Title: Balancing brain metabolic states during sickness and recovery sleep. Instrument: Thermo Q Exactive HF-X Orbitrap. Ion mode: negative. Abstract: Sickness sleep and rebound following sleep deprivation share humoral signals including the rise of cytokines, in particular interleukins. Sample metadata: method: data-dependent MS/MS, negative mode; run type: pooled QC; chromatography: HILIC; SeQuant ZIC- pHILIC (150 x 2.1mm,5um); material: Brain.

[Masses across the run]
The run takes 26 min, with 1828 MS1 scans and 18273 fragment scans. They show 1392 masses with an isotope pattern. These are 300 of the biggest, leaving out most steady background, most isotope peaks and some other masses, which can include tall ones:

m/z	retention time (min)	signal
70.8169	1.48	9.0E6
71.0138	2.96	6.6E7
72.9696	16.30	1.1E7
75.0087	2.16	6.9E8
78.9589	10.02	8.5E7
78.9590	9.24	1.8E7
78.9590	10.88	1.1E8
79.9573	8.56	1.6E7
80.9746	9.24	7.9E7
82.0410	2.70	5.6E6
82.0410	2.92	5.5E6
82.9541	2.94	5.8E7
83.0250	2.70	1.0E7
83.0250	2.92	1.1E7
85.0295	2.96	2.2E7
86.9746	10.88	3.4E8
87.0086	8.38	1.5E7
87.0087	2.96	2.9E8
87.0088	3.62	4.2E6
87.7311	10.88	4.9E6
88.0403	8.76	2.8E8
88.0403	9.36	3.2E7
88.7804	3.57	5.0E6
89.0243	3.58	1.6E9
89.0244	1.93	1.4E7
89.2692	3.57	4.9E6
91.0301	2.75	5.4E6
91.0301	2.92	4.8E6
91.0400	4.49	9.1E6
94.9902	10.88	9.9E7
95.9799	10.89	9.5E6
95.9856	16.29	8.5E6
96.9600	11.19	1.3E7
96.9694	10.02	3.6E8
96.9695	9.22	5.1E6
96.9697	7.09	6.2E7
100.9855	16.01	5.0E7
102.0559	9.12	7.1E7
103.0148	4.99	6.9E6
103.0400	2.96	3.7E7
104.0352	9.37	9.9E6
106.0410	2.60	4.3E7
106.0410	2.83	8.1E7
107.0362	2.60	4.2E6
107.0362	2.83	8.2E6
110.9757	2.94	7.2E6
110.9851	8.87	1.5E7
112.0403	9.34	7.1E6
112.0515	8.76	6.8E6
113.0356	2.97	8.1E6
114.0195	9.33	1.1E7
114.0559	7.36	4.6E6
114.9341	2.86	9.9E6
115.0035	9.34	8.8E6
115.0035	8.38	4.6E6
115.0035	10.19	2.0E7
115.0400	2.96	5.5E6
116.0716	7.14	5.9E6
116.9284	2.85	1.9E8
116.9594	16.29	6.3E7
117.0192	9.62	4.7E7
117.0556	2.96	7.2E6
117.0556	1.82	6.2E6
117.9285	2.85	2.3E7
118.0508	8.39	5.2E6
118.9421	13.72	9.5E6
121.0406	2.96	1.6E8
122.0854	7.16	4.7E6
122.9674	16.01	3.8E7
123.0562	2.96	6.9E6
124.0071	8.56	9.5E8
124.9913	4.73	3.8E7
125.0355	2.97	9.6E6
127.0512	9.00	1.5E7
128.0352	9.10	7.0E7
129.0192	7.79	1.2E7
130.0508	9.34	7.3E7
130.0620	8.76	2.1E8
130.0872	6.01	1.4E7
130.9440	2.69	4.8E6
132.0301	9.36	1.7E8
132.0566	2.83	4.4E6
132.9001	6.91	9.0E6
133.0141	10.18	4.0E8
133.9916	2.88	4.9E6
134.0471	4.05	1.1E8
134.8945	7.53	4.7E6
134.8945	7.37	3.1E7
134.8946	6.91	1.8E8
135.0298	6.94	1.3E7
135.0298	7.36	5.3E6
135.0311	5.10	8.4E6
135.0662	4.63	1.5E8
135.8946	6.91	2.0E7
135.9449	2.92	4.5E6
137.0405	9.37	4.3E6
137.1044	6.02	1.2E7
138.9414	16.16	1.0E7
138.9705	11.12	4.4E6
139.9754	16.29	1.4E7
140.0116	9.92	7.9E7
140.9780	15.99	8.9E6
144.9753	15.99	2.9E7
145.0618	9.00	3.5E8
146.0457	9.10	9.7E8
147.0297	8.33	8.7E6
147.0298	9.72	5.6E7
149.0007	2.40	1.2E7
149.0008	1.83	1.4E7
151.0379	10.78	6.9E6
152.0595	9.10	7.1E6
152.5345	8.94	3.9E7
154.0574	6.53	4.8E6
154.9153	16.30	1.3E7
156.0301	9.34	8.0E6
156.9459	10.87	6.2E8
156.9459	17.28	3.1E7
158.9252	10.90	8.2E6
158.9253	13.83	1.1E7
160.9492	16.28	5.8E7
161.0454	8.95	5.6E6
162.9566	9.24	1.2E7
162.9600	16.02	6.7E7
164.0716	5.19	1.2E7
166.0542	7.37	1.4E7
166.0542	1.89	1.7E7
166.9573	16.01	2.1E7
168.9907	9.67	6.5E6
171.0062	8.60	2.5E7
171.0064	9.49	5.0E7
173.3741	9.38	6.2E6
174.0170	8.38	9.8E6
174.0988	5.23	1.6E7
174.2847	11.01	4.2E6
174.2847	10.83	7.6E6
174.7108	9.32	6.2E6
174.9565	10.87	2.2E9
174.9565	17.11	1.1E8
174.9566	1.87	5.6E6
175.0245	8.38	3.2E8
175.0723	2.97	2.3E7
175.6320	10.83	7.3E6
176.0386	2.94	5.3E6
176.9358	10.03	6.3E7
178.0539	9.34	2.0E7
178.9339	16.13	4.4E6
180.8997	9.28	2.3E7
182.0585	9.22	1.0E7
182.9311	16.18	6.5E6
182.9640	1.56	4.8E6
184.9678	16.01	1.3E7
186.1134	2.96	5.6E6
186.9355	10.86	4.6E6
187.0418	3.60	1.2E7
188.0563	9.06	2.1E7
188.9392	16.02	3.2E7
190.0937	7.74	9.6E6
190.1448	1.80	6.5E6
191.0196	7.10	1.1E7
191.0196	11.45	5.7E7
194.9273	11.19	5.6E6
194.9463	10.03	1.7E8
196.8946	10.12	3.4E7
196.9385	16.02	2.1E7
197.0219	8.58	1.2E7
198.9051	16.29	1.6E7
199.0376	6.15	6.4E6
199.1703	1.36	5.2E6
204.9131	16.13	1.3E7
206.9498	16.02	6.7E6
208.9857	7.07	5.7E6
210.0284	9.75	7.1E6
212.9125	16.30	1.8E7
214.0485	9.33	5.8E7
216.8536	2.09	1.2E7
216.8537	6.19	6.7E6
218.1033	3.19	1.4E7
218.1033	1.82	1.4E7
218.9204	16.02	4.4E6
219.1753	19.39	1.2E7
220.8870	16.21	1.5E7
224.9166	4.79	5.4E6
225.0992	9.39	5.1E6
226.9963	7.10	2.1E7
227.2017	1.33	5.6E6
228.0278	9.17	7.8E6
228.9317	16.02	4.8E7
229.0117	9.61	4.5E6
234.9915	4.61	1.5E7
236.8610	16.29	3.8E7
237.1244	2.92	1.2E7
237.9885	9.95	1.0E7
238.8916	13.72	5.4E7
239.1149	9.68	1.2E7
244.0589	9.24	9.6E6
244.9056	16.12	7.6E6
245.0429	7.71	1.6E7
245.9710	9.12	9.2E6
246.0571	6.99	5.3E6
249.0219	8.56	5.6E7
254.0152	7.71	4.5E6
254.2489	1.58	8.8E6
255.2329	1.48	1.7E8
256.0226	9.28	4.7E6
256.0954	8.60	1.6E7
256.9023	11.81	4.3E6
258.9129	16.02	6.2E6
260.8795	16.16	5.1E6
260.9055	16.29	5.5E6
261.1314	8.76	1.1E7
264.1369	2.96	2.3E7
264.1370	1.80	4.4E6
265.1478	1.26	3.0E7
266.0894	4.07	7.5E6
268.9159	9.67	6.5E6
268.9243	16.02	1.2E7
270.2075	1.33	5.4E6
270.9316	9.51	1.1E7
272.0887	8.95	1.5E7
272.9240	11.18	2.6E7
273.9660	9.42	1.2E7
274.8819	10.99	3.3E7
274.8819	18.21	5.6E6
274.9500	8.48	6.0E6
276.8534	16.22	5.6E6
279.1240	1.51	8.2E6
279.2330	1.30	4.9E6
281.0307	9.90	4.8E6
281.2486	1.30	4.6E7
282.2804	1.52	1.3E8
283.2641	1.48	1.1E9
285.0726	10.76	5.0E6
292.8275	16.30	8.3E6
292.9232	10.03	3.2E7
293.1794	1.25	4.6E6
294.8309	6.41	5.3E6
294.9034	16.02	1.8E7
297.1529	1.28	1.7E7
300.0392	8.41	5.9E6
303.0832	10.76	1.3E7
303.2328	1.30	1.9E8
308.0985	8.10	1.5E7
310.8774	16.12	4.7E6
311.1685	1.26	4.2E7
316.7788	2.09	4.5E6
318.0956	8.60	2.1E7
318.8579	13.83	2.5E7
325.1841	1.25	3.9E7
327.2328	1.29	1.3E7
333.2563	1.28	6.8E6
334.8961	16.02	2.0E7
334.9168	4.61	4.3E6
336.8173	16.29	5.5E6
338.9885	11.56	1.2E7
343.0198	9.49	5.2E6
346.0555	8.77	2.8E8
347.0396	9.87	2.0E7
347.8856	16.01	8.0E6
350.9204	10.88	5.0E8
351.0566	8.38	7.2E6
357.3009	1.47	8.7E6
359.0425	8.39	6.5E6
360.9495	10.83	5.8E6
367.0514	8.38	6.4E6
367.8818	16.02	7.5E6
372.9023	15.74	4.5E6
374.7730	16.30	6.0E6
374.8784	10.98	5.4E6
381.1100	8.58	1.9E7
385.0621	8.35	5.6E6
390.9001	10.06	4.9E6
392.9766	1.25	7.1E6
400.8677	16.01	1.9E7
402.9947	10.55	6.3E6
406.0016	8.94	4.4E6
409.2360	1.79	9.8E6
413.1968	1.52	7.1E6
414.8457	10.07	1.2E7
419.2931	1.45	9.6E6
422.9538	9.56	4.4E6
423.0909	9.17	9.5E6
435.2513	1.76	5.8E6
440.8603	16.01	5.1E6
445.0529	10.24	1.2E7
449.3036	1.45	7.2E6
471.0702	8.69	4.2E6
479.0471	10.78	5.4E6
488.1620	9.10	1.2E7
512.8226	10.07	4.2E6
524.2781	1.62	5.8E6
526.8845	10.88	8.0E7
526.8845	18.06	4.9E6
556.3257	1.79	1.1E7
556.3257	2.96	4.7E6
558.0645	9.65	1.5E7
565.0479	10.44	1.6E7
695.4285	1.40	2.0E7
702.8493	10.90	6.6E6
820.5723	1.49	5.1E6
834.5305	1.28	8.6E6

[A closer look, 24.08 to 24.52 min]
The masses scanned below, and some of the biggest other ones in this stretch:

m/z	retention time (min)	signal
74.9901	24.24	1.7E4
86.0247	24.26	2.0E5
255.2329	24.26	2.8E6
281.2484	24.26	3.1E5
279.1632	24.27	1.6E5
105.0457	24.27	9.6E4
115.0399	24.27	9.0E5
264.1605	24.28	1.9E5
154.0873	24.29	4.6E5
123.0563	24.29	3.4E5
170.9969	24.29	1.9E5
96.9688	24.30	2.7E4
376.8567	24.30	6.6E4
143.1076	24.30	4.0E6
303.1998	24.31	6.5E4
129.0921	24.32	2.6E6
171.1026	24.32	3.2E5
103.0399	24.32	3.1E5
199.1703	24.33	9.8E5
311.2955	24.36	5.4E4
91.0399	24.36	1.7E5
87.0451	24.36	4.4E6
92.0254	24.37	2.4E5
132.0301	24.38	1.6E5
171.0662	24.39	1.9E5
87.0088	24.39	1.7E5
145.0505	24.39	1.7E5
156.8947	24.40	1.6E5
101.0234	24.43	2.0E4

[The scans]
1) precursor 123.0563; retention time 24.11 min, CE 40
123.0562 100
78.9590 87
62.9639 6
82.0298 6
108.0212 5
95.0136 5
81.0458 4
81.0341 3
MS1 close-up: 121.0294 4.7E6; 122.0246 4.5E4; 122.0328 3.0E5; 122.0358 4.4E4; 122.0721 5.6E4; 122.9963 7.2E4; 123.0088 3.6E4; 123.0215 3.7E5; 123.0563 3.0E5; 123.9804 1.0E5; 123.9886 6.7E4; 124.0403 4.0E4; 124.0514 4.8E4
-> C6H7N2O-; most likely C6H8N2O as [M-H]-. No structure assigned. The spectrum may be mixed.

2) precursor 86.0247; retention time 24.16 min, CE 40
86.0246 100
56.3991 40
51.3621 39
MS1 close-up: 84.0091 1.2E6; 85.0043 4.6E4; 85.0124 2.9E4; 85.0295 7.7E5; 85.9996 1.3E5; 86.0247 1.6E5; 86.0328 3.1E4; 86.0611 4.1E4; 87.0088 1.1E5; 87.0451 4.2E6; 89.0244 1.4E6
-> The ion is C3H4NO2-. A better scan would help confirm this. The spectrum may be mixed.

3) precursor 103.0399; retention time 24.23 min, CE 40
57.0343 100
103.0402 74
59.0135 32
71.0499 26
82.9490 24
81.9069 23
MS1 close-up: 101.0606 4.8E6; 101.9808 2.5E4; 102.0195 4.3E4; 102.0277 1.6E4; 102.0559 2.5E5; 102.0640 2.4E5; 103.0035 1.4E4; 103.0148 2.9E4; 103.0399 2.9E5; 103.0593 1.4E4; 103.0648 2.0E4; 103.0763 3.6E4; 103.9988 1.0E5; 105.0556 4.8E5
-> The ion is C4H7O3-.
Fragment ions: m/z 57.0343 C3H5O- loss of CH2O2; m/z 59.0135 C2H3O2- loss of C2H4O; m/z 103.0402 C4H7O3- (precursor)

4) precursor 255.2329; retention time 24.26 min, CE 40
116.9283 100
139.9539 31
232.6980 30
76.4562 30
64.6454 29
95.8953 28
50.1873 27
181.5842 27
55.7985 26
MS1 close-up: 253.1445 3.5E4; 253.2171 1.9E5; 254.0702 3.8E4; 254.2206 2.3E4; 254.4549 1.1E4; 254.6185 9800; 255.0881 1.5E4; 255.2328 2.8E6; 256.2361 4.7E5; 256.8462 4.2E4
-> The ion is C16H31O2-. Much of the strong signal is not assigned to this ion.

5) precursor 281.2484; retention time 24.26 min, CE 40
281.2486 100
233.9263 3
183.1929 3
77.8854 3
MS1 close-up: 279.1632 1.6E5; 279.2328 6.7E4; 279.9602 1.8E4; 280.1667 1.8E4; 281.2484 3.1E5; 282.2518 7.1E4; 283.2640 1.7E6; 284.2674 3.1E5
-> The ion is C18H33O2-.

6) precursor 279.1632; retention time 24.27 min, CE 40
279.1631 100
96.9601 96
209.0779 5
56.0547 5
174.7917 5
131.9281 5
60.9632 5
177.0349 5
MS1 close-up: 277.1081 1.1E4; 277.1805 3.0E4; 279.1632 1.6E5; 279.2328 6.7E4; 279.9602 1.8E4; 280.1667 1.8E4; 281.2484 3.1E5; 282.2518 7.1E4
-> Formula candidates: C13H27O4S- 0.33. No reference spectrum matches.

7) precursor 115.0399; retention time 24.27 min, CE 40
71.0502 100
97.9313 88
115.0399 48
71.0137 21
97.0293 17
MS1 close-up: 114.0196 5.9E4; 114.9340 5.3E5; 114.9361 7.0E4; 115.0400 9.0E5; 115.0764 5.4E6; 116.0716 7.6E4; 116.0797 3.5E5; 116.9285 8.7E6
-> C5H7O3-; most likely C5H8O3 as [M-H]-. No structure assigned.
Fragment ions: m/z 71.0137 C3H3O2- loss of C2H4O; m/z 71.0502 C4H7O- loss of CO2; m/z 97.0293 C5H5O2- loss of H2O; m/z 115.0399 C5H7O3- (precursor)
Chance of each structure for C5H8O3 [M-H]-: 5-oxopentanoate, O=CCCCC(=O)O 15%; 4-hydroxypent-2-enoic acid, CC(O)C=CC(=O)O 7%; 3-hydroxypent-3-enoic acid, CC=C(O)CC(=O)O 7%; not listed 71%

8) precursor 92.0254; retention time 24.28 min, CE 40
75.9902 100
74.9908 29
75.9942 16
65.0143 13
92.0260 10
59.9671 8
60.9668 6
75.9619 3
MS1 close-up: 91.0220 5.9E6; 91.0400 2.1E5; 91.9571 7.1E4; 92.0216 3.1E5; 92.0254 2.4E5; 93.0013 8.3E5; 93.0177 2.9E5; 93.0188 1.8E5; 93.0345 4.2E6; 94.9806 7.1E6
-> Best ion formula, uncertain: C4H2N3-. May be an in-source fragment. Much of the strong signal is not assigned to this ion. The spectrum may be mixed.

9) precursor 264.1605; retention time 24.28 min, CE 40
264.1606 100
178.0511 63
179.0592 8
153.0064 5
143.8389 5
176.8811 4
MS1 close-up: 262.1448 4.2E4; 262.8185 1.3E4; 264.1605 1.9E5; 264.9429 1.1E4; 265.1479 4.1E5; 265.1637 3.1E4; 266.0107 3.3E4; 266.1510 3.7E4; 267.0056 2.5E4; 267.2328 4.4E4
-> C15H22NO3-; most likely C15H23NO3 as [M-H]-. No structure assigned.
Fragment ions: m/z 178.0511 C9H8NO3- loss of C6H14; m/z 179.0592 C9H9NO3-•; m/z 264.1606 C15H22NO3- (precursor)

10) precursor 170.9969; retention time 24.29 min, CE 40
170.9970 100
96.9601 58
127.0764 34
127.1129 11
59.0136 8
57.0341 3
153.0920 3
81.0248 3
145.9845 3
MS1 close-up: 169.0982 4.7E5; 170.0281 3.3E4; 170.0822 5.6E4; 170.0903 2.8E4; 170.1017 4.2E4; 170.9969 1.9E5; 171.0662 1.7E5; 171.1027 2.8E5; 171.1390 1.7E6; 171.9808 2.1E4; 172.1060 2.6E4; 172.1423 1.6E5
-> The ion is C3H7O6S-. Class: Organic sulfuric acids and derivatives.
Fragment ions: m/z 57.0341 C3H5O- loss of H2O5S; m/z 59.0136 C2H3O2- loss of CH4O4S; m/z 96.9601 HO4S- loss of C3H6O2; m/z 170.9970 C3H7O6S- (precursor)

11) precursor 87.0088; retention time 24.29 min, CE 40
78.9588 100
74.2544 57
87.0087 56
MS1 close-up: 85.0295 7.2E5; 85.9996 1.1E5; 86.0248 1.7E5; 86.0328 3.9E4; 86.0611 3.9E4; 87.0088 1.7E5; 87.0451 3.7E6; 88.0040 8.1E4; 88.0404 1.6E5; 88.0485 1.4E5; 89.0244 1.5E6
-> The ion is C3H3O3-. A better scan would help confirm this. The spectrum may be mixed.

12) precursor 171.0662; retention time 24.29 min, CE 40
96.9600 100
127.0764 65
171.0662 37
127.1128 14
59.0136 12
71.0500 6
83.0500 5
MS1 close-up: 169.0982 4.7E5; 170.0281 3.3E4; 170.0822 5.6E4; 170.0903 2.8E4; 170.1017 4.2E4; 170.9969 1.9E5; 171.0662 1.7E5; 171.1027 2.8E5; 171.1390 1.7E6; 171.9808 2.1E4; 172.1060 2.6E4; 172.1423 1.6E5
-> The ion is C8H11O4-. The spectrum may be mixed.

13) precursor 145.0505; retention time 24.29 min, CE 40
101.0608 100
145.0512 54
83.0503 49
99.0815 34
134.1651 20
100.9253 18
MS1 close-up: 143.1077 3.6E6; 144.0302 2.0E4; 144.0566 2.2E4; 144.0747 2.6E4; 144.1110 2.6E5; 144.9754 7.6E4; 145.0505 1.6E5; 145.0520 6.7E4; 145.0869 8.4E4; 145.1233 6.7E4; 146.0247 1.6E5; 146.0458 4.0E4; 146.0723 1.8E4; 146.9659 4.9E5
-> The ion is C6H9O4-. Class: Fatty Acyls.
Fragment ions: m/z 83.0503 C5H7O- loss of CH2O3; m/z 101.0608 C5H9O2- loss of CO2; m/z 145.0512 C6H9O4- (precursor)

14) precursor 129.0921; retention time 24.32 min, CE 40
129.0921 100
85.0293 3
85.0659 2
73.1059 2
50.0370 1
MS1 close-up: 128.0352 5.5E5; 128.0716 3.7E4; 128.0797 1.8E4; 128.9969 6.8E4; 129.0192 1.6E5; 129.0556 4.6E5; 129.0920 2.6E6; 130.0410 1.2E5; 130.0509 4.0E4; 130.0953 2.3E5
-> C7H13O2-; most likely C7H14O2 as [M-H]-. No structure assigned.
Fragment ions: m/z 85.0293 C4H5O2- loss of C3H8; m/z 85.0659 C5H9O- loss of C2H4O; m/z 129.0921 C7H13O2- (precursor)
Chance of each structure for C7H14O2 [M-H]-: 2-methylhexanoic acid, CCCCC(C)C(=O)O 35%; CCC(C)CCC(=O)O 11%; alpha-ethyl valeric acid, CCCC(CC)C(=O)O 9%; not listed 45%

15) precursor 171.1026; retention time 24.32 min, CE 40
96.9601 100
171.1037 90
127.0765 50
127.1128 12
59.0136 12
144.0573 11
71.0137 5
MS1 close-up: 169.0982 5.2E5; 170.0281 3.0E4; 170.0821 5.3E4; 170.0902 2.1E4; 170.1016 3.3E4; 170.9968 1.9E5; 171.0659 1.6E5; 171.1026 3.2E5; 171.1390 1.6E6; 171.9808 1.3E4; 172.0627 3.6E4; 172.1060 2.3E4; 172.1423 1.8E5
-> Best ion formula, uncertain: C9H15O3-. The spectrum may be mixed.

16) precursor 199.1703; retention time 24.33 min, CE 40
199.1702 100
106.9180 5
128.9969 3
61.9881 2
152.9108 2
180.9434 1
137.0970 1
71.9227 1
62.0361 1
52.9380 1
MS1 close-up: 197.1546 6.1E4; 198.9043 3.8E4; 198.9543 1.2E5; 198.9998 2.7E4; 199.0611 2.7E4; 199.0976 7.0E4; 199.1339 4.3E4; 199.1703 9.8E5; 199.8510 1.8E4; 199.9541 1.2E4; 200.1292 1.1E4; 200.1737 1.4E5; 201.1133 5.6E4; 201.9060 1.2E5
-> The ion is C12H23O2-.

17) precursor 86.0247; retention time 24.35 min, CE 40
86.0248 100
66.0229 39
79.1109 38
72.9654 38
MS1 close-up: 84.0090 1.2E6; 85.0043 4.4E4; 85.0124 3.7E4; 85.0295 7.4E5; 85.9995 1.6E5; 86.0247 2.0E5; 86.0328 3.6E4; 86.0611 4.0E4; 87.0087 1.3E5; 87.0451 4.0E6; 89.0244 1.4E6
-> The ion is C3H4NO2-. The spectrum may be mixed.

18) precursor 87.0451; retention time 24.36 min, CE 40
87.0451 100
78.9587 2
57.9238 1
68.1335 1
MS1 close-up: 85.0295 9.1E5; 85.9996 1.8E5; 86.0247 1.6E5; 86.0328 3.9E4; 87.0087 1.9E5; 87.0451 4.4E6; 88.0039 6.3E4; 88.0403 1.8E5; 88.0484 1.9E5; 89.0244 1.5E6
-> Best ion formula, uncertain: C4H7O2-. A better scan would help confirm this.

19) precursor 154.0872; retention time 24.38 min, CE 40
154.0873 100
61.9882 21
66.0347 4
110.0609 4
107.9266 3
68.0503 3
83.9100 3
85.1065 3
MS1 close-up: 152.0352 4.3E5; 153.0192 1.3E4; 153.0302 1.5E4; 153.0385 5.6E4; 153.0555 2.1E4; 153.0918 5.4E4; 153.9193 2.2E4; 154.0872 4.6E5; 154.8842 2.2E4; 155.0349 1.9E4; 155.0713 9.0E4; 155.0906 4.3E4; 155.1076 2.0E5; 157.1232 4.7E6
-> The ion is C8H12NO2-.

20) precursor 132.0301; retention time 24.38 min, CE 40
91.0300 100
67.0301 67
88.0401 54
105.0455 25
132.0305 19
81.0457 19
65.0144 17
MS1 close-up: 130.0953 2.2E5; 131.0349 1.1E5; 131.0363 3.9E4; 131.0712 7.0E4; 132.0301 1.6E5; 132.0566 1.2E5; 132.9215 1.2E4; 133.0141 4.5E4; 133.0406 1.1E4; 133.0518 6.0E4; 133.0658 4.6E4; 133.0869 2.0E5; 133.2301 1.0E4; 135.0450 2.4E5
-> The ion is C4H6NO4-. Much of the strong signal is not assigned to this ion.

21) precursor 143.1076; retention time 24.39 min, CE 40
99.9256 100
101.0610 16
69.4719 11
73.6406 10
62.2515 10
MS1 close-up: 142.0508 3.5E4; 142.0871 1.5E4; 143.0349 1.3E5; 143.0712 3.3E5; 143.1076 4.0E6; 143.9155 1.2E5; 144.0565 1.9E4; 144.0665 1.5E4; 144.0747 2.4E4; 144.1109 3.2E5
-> C8H15O2-; most likely C8H16O2 as [M-H]-. No structure assigned. Much of the strong signal is not assigned to this ion.

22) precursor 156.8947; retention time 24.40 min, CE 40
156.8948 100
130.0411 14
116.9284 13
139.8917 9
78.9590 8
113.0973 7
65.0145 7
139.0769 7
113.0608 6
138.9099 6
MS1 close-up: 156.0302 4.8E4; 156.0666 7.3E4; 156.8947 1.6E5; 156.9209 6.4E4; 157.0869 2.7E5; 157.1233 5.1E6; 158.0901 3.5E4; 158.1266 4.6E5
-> Likely inorganic or metal-containing ion. The spectrum may be mixed.

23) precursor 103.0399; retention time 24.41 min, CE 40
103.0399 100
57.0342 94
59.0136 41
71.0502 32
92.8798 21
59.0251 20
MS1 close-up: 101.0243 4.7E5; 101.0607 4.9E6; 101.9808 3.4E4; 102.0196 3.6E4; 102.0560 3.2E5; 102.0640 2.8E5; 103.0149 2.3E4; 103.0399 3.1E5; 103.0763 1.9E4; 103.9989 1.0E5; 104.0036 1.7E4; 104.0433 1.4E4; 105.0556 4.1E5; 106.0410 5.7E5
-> The ion is C4H7O3-.
Fragment ions: m/z 57.0342 C3H5O- loss of CH2O2; m/z 59.0136 C2H3O2- loss of C2H4O; m/z 103.0399 C4H7O3- (precursor)

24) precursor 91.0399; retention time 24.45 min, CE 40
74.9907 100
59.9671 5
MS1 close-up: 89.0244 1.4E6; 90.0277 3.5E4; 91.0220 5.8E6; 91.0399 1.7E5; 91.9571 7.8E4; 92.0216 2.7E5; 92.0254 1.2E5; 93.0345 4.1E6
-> Best ion formula, uncertain: C3H7O3-. A better scan would help confirm this. Much of the strong signal is not assigned to this ion. The spectrum may be mixed.

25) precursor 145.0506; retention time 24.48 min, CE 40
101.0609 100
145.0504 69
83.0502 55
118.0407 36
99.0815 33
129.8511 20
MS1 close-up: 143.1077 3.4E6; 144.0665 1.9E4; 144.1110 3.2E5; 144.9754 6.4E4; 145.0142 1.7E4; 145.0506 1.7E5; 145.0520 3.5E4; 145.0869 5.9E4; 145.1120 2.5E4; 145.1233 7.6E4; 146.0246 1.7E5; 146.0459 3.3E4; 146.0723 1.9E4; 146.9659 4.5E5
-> The ion is C6H9O4-. Class: Fatty Acyls.
Fragment ions: m/z 83.0502 C5H7O- loss of CH2O3; m/z 101.0609 C5H9O2- loss of CO2; m/z 145.0504 C6H9O4- (precursor)

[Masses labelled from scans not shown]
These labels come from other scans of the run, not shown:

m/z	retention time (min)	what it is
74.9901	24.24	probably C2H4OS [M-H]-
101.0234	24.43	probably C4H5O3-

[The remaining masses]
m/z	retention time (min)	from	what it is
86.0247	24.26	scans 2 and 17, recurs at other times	probably C3H4NO2- (the spectrum may be mixed) (perhaps background, or a peak's tail)
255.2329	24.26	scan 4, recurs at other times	probably C16H31O2- (the spectrum may be mixed) (perhaps background, or a peak's tail)
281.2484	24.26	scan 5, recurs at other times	probably C18H33O2- (perhaps background, or a peak's tail)
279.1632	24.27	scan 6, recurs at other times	unlabelled (perhaps background, or a peak's tail)
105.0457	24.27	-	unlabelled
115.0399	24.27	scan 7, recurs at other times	probably C5H8O3 [M-H]- (perhaps background, or a peak's tail)
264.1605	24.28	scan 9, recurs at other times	probably C15H23NO3 [M-H]- (perhaps background, or a peak's tail)
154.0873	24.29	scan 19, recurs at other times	probably C8H12NO2- (perhaps background, or a peak's tail)
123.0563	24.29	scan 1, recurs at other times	probably C6H8N2O [M-H]- (the spectrum may be mixed) (perhaps background, or a peak's tail)
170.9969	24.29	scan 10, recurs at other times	C3H7O6S- (perhaps background, or a peak's tail)
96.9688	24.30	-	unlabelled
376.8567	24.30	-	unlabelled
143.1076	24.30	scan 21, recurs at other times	probably C8H16O2 [M-H]- (the spectrum may be mixed) (perhaps background, or a peak's tail)
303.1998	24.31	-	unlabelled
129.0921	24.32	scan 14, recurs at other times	probably C7H14O2 [M-H]- (perhaps background, or a peak's tail)
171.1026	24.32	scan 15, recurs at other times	tentatively C9H15O3- (the spectrum may be mixed) (perhaps background, or a peak's tail)
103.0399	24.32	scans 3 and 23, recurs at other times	C4H7O3- (perhaps background, or a peak's tail)
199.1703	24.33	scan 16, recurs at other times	probably C12H23O2- (perhaps background, or a peak's tail)
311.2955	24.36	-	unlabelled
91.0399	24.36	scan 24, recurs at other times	tentatively C3H7O3- (the spectrum may be mixed) (perhaps background, or a peak's tail)
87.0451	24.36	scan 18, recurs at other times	tentatively C4H7O2- (perhaps background, or a peak's tail)
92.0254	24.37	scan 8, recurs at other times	tentatively C4H2N3- (the spectrum may be mixed) (perhaps background, or a peak's tail)
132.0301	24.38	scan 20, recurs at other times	probably C4H6NO4- (the spectrum may be mixed) (perhaps background, or a peak's tail)
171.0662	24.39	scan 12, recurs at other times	probably C8H11O4- (the spectrum may be mixed) (perhaps background, or a peak's tail)
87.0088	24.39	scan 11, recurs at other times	probably C3H3O3- (the spectrum may be mixed) (perhaps background, or a peak's tail)
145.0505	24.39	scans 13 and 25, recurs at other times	C6H9O4- (perhaps background, or a peak's tail)
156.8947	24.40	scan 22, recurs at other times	probably an inorganic or metal-containing ion (perhaps background, or a peak's tail)